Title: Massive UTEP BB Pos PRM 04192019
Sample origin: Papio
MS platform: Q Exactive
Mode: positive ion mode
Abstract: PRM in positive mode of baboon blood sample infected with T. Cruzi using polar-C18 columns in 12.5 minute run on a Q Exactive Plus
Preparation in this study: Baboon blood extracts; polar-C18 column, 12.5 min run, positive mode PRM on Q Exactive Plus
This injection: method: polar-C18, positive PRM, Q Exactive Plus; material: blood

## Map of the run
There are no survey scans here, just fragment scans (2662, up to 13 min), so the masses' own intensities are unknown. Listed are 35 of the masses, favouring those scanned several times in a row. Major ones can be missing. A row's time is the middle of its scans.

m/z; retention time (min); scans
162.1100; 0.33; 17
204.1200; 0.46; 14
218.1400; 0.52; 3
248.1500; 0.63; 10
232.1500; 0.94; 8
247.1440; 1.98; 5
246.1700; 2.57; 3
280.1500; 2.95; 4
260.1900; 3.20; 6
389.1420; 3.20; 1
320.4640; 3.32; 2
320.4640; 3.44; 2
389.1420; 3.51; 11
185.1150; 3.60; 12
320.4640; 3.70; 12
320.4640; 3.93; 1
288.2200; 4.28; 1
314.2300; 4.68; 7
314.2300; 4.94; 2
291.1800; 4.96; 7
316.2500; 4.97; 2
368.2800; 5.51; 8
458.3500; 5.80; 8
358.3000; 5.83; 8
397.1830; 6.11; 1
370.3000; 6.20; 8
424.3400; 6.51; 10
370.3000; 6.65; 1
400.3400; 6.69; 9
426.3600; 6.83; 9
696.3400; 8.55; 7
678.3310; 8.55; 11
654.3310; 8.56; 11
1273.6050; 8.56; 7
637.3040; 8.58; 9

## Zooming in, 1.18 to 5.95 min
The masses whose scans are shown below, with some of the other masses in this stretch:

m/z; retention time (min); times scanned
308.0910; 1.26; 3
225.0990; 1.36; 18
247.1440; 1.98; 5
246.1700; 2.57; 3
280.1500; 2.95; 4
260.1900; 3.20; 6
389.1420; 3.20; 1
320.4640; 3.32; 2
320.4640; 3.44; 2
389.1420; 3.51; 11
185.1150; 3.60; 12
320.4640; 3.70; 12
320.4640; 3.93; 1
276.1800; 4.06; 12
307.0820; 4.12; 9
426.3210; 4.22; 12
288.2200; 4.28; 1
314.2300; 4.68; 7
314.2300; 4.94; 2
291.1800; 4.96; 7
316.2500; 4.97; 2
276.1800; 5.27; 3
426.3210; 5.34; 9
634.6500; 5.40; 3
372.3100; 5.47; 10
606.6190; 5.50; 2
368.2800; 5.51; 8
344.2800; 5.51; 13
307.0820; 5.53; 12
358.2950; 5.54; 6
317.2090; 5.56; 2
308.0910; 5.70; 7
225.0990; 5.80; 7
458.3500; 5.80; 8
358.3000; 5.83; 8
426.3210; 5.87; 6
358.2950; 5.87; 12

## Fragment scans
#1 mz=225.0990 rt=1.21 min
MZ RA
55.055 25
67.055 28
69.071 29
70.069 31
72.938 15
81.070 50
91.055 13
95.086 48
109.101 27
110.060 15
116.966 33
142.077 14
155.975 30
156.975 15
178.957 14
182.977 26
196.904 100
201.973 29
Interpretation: Low-mass fragments fit 95.086 C7H11+, 91.055 C7H7+, 81.070 C6H9+, 69.071 C5H9+, 67.055 C5H7+, 55.055 C4H7+. No formula scored well. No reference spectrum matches.

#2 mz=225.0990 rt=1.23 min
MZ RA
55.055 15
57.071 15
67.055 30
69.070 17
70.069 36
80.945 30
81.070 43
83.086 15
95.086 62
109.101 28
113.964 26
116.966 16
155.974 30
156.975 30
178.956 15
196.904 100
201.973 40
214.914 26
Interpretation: Low-mass fragments fit 109.101 C8H13+, 95.086 C7H11+, 83.086 C6H11+, 81.070 C6H9+, 69.070 C5H9+, 67.055 C5H7+, 57.071 C4H9+, 55.055 C4H7+. No formula scored well. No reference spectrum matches.

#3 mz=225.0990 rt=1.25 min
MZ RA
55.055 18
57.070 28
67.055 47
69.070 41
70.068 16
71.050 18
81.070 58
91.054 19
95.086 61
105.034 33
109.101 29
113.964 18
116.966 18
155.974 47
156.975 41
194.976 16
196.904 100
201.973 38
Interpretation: Low-mass fragments fit 109.101 C8H13+, 95.086 C7H11+, 91.054 C7H7+, 81.070 C6H9+, 69.070 C5H9+, 67.055 C5H7+, 57.070 C4H9+, 55.055 C4H7+. Often a marker: 91.054 (benzyl or tropylium); isomers are possible. No formula scored well. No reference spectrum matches.

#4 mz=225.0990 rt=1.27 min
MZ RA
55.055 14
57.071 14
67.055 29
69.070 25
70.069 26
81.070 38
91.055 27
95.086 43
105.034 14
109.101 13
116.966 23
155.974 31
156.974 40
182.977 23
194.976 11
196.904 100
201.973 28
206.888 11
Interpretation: Low-mass fragments fit 109.101 C8H13+, 95.086 C7H11+, 91.055 C7H7+, 81.070 C6H9+, 69.070 C5H9+, 67.055 C5H7+, 57.071 C4H9+, 55.055 C4H7+. Often a marker: 91.055 (benzyl or tropylium); isomers are possible. No formula scored well. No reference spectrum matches.

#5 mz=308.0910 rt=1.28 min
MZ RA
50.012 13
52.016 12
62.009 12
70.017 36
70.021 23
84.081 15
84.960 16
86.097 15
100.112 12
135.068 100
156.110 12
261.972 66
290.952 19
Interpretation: Low-mass fragments fit 100.112 C6H14N+, 86.097 C5H12N+, 84.081 C5H10N+. No formula scored well. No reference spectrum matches.

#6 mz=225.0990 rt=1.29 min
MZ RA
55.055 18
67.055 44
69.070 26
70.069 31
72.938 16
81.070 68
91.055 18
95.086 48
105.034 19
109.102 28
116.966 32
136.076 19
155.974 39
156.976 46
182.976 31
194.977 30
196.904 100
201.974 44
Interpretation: Low-mass fragments fit 109.102 C8H13+, 95.086 C7H11+, 91.055 C7H7+, 81.070 C6H9+, 69.070 C5H9+, 67.055 C5H7+, 55.055 C4H7+. Often a marker: 91.055 (benzyl or tropylium); isomers are possible. No formula scored well. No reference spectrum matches.

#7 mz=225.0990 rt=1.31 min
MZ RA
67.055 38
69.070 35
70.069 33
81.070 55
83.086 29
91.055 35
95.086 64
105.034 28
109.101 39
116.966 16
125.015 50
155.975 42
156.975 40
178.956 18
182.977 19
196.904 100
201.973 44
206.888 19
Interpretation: Low-mass fragments fit 109.101 C8H13+, 95.086 C7H11+, 91.055 C7H7+, 83.086 C6H11+, 81.070 C6H9+, 69.070 C5H9+, 67.055 C5H7+. Often a marker: 91.055 (benzyl or tropylium); isomers are possible. No formula scored well. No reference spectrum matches.

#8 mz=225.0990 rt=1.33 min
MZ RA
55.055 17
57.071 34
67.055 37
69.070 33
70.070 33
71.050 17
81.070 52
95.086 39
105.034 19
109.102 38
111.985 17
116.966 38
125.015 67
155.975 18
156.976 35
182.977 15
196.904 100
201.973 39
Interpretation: Low-mass fragments fit 109.102 C8H13+, 95.086 C7H11+, 81.070 C6H9+, 69.070 C5H9+, 67.055 C5H7+, 57.071 C4H9+, 55.055 C4H7+. No formula scored well. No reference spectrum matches.

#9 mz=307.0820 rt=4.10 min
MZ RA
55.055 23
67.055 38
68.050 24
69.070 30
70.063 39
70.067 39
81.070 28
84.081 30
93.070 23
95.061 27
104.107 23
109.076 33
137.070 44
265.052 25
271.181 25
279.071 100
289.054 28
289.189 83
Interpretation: Low-mass fragments fit 104.107 C5H14NO+, 95.061 C5H7N2+, 93.070 C7H9+, 84.081 C5H10N+, 81.070 C6H9+, 70.067 C4H8N+, 69.070 C5H9+, 68.050 C4H6N+, 67.055 C5H7+, 55.055 C4H7+. Often a marker: 104.107 (choline), 84.081 (lysine or pipecolate immonium), 70.067 (proline immonium); isomers are possible. No formula scored well. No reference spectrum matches.

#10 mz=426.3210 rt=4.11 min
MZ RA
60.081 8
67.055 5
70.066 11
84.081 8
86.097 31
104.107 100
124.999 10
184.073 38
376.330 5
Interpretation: Low-mass fragments fit 104.107 C5H14NO+, 86.097 C5H12N+, 84.081 C5H10N+, 70.066 C4H8N+, 67.055 C5H7+, 60.081 C3H10N+. Often a marker: 104.107 (choline); isomers are possible. No formula scored well. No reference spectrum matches.

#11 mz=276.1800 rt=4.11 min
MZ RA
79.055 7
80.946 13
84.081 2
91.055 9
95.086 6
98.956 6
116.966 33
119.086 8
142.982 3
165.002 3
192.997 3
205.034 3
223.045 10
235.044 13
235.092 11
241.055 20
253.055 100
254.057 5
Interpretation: Low-mass fragments fit 95.086 C7H11+, 91.055 C7H7+, 79.055 C6H7+. No formula scored well. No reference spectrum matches.

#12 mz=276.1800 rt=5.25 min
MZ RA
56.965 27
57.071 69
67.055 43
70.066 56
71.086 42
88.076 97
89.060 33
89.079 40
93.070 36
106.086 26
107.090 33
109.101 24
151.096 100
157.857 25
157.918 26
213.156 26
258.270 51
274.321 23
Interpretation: Tentative composition C13H26NO5+. This scan alone may not settle the call. Estimated probability 0.83.
Peak formulas, by exact mass:
  57.071 C4H9+
  67.055 C5H7+
  71.086 C5H11+
  89.060 C4H9O2+
  93.070 C7H9+
  109.101 C8H13+
  151.096 C6H15O4+

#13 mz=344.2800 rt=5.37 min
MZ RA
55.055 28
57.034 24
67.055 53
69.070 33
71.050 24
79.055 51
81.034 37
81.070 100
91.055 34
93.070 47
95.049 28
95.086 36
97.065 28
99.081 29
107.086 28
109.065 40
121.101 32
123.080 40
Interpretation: Tentative composition C19H38NO4+. Estimated probability 0.90.
Peak formulas, by exact mass:
  55.055 C4H7+
  57.034 C3H5O+
  67.055 C5H7+
  69.070 C5H9+
  71.050 C4H7O+
  79.055 C6H7+
  81.034 C5H5O+
  81.070 C6H9+
  91.055 C7H7+
  93.070 C7H9+
  95.049 C6H7O+
  95.086 C7H11+
  97.065 C6H9O+
  99.081 C6H11O+
  107.086 C8H11+
  109.065 C7H9O+
  121.101 C9H13+
  123.080 C8H11O+

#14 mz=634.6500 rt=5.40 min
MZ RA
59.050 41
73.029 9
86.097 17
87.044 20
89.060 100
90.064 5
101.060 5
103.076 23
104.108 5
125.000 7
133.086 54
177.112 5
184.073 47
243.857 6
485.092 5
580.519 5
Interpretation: Low-mass fragments fit 104.108 C5H14NO+, 89.060 C4H9O2+, 87.044 C4H7O2+, 86.097 C5H12N+, 73.029 C3H5O2+, 59.050 C3H7O+. Often a marker: 89.060 (polyethylene glycol unit); isomers are possible. No formula scored well. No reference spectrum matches.

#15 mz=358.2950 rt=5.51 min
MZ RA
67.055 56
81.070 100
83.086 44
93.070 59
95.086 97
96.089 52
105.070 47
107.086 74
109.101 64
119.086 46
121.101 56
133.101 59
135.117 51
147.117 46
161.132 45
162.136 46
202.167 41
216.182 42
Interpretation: Tentative composition C20H40NO4+. This scan alone may not settle the call. Estimated probability 0.75.
Peak formulas, by exact mass:
  67.055 C5H7+
  81.070 C6H9+
  83.086 C6H11+
  93.070 C7H9+
  95.086 C7H11+
  105.070 C8H9+
  107.086 C8H11+
  109.101 C8H13+
  119.086 C9H11+
  121.101 C9H13+
  133.101 C10H13+
  135.117 C10H15+
  147.117 C11H15+
  161.132 C12H17+

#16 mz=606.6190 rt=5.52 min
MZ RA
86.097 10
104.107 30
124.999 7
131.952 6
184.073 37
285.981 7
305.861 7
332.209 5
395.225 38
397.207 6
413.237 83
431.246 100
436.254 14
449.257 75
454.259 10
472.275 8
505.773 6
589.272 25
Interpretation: Low-mass fragments fit 104.107 C5H14NO+, 86.097 C5H12N+. Often a marker: 104.107 (choline); isomers are possible. No formula scored well. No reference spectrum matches.

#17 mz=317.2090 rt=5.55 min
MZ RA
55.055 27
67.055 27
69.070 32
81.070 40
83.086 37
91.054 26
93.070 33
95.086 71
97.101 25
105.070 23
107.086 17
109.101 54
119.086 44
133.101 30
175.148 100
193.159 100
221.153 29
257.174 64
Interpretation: Likely formula C20H28O3 ([M+H]+, ion C20H29O3+). This scan alone may not settle the call. Estimated probability 0.76.
Peak formulas, by exact mass:
  55.055 C4H7+
  67.055 C5H7+
  69.070 C5H9+
  81.070 C6H9+
  83.086 C6H11+
  91.054 C7H7+
  93.070 C7H9+
  95.086 C7H11+
  97.101 C7H13+
  105.070 C8H9+
  107.086 C8H11+
  109.101 C8H13+
  119.086 C9H11+
  133.101 C10H13+
  175.148 C13H19+
  193.159 C13H21O+
  221.153 C14H21O2+

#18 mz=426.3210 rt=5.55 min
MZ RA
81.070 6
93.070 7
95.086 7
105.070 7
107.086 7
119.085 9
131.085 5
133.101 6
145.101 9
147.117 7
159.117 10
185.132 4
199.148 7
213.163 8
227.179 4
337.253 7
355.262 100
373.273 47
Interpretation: [M+NH4]+ of C24H40O5, probably Muricholic acid, CC(CCC(=O)O)C1CCC2C3C(O)C(O)C4CC(O)CCC4(C)C3CCC12C. Estimated probability 0.71.
Structure candidates for C24H40O5 [M+NH4]+, most likely first:
  71% Muricholic acid, CC(CCC(=O)O)C1CCC2C3C(O)C(O)C4CC(O)CCC4(C)C3CCC12C
  5% CC(CCC(=O)O)C1CCC2C3C(O)CC4CC(O)CCC4(C)C3C(O)CC12C
  24% none of these
Peak formulas, by exact mass:
  81.070 C6H9+
  93.070 C7H9+
  95.086 C7H11+
  105.070 C8H9+
  107.086 C8H11+
  119.085 C9H11+
  131.085 C10H11+
  133.101 C10H13+
  145.101 C11H13+
  147.117 C11H15+
  159.117 C12H15+
  185.132 C14H17+
  199.148 C15H19+
  213.163 C16H21+
  227.179 C17H23+
  337.253 C24H33O+
  355.262 C24H35O2+
  373.273 C24H37O3+

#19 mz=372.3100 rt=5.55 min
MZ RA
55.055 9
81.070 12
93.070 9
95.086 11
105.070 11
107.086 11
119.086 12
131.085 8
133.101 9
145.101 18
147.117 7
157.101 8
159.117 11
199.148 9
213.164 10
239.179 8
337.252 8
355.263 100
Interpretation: Tentative composition C21H42NO4+. This scan alone may not settle the call. Some main peaks are unassigned, so the spectrum may be mixed.

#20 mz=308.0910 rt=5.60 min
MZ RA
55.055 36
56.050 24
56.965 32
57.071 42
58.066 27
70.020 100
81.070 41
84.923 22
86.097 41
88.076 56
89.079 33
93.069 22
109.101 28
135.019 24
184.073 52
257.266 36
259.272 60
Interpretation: Low-mass fragments fit 88.076 C4H10NO+, 86.097 C5H12N+, 81.070 C6H9+, 58.066 C3H8N+, 57.071 C4H9+, 56.050 C3H6N+, 55.055 C4H7+. No formula scored well. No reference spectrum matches.

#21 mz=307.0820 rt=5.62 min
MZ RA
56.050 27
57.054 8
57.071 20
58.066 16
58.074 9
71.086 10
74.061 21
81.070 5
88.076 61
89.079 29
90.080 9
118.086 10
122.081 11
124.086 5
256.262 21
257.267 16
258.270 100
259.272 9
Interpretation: Low-mass fragments fit 122.081 C4H12NO3+, 118.086 C5H12NO2+, 88.076 C4H10NO+, 74.061 C3H8NO+, 71.086 C5H11+, 58.066 C3H8N+, 57.071 C4H9+, 56.050 C3H6N+. No formula scored well. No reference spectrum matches.

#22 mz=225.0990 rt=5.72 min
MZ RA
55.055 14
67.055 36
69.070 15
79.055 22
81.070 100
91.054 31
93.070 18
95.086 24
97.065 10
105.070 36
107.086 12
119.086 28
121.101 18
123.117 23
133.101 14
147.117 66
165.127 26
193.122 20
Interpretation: Low-mass fragments fit 107.086 C8H11+, 105.070 C8H9+, 95.086 C7H11+, 93.070 C7H9+, 91.054 C7H7+, 81.070 C6H9+, 79.055 C6H7+, 69.070 C5H9+, 67.055 C5H7+, 55.055 C4H7+. Often a marker: 91.054 (benzyl or tropylium); isomers are possible. No formula scored well. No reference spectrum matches.

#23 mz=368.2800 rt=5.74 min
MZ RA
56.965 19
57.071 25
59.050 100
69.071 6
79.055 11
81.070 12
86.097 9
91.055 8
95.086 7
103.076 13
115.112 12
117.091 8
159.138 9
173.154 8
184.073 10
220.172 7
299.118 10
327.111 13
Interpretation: Tentative composition C21H38NO4+. Estimated probability 0.87.
Peak formulas, by exact mass:
  57.071 C4H9+
  59.050 C3H7O+
  69.071 C5H9+
  79.055 C6H7+
  81.070 C6H9+
  86.097 C5H12N+
  91.055 C7H7+
  95.086 C7H11+
  103.076 C5H11O2+
  115.112 C7H15O+
  117.091 C6H13O2+
  159.138 C9H19O2+
  173.154 C10H21O2+

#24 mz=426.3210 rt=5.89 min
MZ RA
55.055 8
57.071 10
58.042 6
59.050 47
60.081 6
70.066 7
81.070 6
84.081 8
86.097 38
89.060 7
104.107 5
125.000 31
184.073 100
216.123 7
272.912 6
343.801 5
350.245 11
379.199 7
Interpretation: Low-mass fragments fit 104.107 C5H14NO+, 89.060 C4H9O2+, 86.097 C5H12N+, 84.081 C5H10N+, 81.070 C6H9+, 70.066 C4H8N+, 60.081 C3H10N+, 59.050 C3H7O+, 57.071 C4H9+, 55.055 C4H7+. No formula scored well. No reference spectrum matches.

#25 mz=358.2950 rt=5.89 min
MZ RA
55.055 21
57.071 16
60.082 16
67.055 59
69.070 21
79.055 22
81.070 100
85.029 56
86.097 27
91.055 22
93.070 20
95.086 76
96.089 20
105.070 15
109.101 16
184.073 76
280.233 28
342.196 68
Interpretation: Low-mass fragments fit 105.070 C8H9+, 95.086 C7H11+, 93.070 C7H9+, 91.055 C7H7+, 86.097 C5H12N+, 85.029 C4H5O2+, 81.070 C6H9+, 79.055 C6H7+, 69.070 C5H9+, 67.055 C5H7+, 60.082 C3H10N+, 57.071 C4H9+, 55.055 C4H7+. Often a marker: 91.055 (benzyl or tropylium), 85.029 (the acylcarnitine marker); isomers are possible. No formula scored well. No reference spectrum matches.

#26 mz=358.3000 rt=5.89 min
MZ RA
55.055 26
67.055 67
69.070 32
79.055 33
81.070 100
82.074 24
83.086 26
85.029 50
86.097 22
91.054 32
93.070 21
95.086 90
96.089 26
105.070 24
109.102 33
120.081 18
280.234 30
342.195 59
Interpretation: Low-mass fragments fit 109.102 C8H13+, 105.070 C8H9+, 95.086 C7H11+, 93.070 C7H9+, 91.054 C7H7+, 86.097 C5H12N+, 85.029 C4H5O2+, 83.086 C6H11+, 81.070 C6H9+, 79.055 C6H7+, 69.070 C5H9+, 67.055 C5H7+, 55.055 C4H7+. Often a marker: 91.054 (benzyl or tropylium); isomers are possible. No formula scored well. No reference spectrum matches.

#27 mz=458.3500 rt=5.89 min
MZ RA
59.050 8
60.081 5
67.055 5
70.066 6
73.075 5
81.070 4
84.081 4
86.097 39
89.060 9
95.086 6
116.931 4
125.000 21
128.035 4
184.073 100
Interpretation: Low-mass fragments fit 95.086 C7H11+, 89.060 C4H9O2+, 86.097 C5H12N+, 70.066 C4H8N+, 67.055 C5H7+, 60.081 C3H10N+, 59.050 C3H7O+. No formula scored well. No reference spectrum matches.

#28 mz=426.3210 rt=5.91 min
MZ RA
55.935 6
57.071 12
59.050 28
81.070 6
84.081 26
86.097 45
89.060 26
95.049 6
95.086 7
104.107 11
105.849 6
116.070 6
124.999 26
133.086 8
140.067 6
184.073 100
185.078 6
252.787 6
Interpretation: Low-mass fragments fit 116.070 C5H10NO2+, 104.107 C5H14NO+, 95.086 C7H11+, 89.060 C4H9O2+, 86.097 C5H12N+, 84.081 C5H10N+, 81.070 C6H9+, 59.050 C3H7O+, 57.071 C4H9+. Often a marker: 89.060 (polyethylene glycol unit), 84.081 (lysine or pipecolate immonium); isomers are possible. No formula scored well. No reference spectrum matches.

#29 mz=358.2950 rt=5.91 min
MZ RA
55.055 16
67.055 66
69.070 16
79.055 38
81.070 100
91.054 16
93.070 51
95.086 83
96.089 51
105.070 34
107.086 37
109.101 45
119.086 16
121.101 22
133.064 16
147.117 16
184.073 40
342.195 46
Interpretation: Ranked ion formulas (unconfirmed): C20H40NO4+ 0.54. If C20H40NO4+: assigned ions: 147.117 C11H15+, 133.064 C9H9O+, 121.101 C9H13+, 119.086 C9H11+, 109.101 C8H13+, 107.086 C8H11+, 105.070 C8H9+, 95.086 C7H11+, 93.070 C7H9+, 91.054 C7H7+, 81.070 C6H9+, 79.055 C6H7+, 69.070 C5H9+, 67.055 C5H7+, 55.055 C4H7+. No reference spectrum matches.

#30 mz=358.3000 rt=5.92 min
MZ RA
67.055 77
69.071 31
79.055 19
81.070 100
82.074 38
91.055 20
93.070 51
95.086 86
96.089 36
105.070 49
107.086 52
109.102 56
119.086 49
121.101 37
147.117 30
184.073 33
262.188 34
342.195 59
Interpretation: Low-mass fragments fit 109.102 C8H13+, 107.086 C8H11+, 105.070 C8H9+, 95.086 C7H11+, 93.070 C7H9+, 91.055 C7H7+, 81.070 C6H9+, 79.055 C6H7+, 69.071 C5H9+, 67.055 C5H7+. Often a marker: 91.055 (benzyl or tropylium); isomers are possible. No formula scored well. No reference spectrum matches.

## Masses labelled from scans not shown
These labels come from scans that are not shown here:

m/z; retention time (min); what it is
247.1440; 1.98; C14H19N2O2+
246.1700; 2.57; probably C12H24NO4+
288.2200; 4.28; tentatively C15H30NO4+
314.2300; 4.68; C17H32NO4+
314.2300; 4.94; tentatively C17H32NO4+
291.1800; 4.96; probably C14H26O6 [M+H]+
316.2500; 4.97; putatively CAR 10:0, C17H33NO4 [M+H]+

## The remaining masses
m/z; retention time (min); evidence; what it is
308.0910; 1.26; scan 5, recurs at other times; unknown (perhaps background, or a peak's tail)
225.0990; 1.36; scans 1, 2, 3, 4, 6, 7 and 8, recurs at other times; unknown (perhaps background, or a peak's tail)
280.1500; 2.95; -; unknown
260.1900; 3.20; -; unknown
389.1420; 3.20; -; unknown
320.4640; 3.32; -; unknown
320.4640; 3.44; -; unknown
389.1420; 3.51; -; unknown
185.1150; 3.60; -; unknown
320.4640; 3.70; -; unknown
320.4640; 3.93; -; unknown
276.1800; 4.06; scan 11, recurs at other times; unknown (perhaps background, or a peak's tail)
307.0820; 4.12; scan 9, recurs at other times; unknown (perhaps background, or a peak's tail)
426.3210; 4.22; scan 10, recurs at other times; unknown (perhaps background, or a peak's tail)
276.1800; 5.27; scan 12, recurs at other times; tentatively C13H26NO5+ (perhaps background, or a peak's tail)
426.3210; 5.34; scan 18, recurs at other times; likely Muricholic acid, C24H40O5 [M+NH4]+ (perhaps background, or a peak's tail)
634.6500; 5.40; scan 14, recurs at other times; unknown (perhaps background, or a peak's tail)
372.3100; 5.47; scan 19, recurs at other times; tentatively C21H42NO4+ (the spectrum may be mixed) (perhaps background, or a peak's tail)
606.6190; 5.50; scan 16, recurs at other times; unknown (perhaps background, or a peak's tail)
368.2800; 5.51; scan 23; tentatively C21H38NO4+
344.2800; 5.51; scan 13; tentatively C19H38NO4+
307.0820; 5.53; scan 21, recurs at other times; unknown (perhaps background, or a peak's tail)
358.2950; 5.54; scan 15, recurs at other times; tentatively C20H40NO4+ (perhaps background, or a peak's tail)
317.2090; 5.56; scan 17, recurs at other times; probably C20H28O3 [M+H]+ (perhaps background, or a peak's tail)
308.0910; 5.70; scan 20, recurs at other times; unknown (perhaps background, or a peak's tail)
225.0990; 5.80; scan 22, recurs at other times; unknown (perhaps background, or a peak's tail)
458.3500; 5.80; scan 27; unknown
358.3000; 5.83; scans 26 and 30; unknown
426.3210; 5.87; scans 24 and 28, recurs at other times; unknown (perhaps background, or a peak's tail)
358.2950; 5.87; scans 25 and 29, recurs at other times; unknown (perhaps background, or a peak's tail)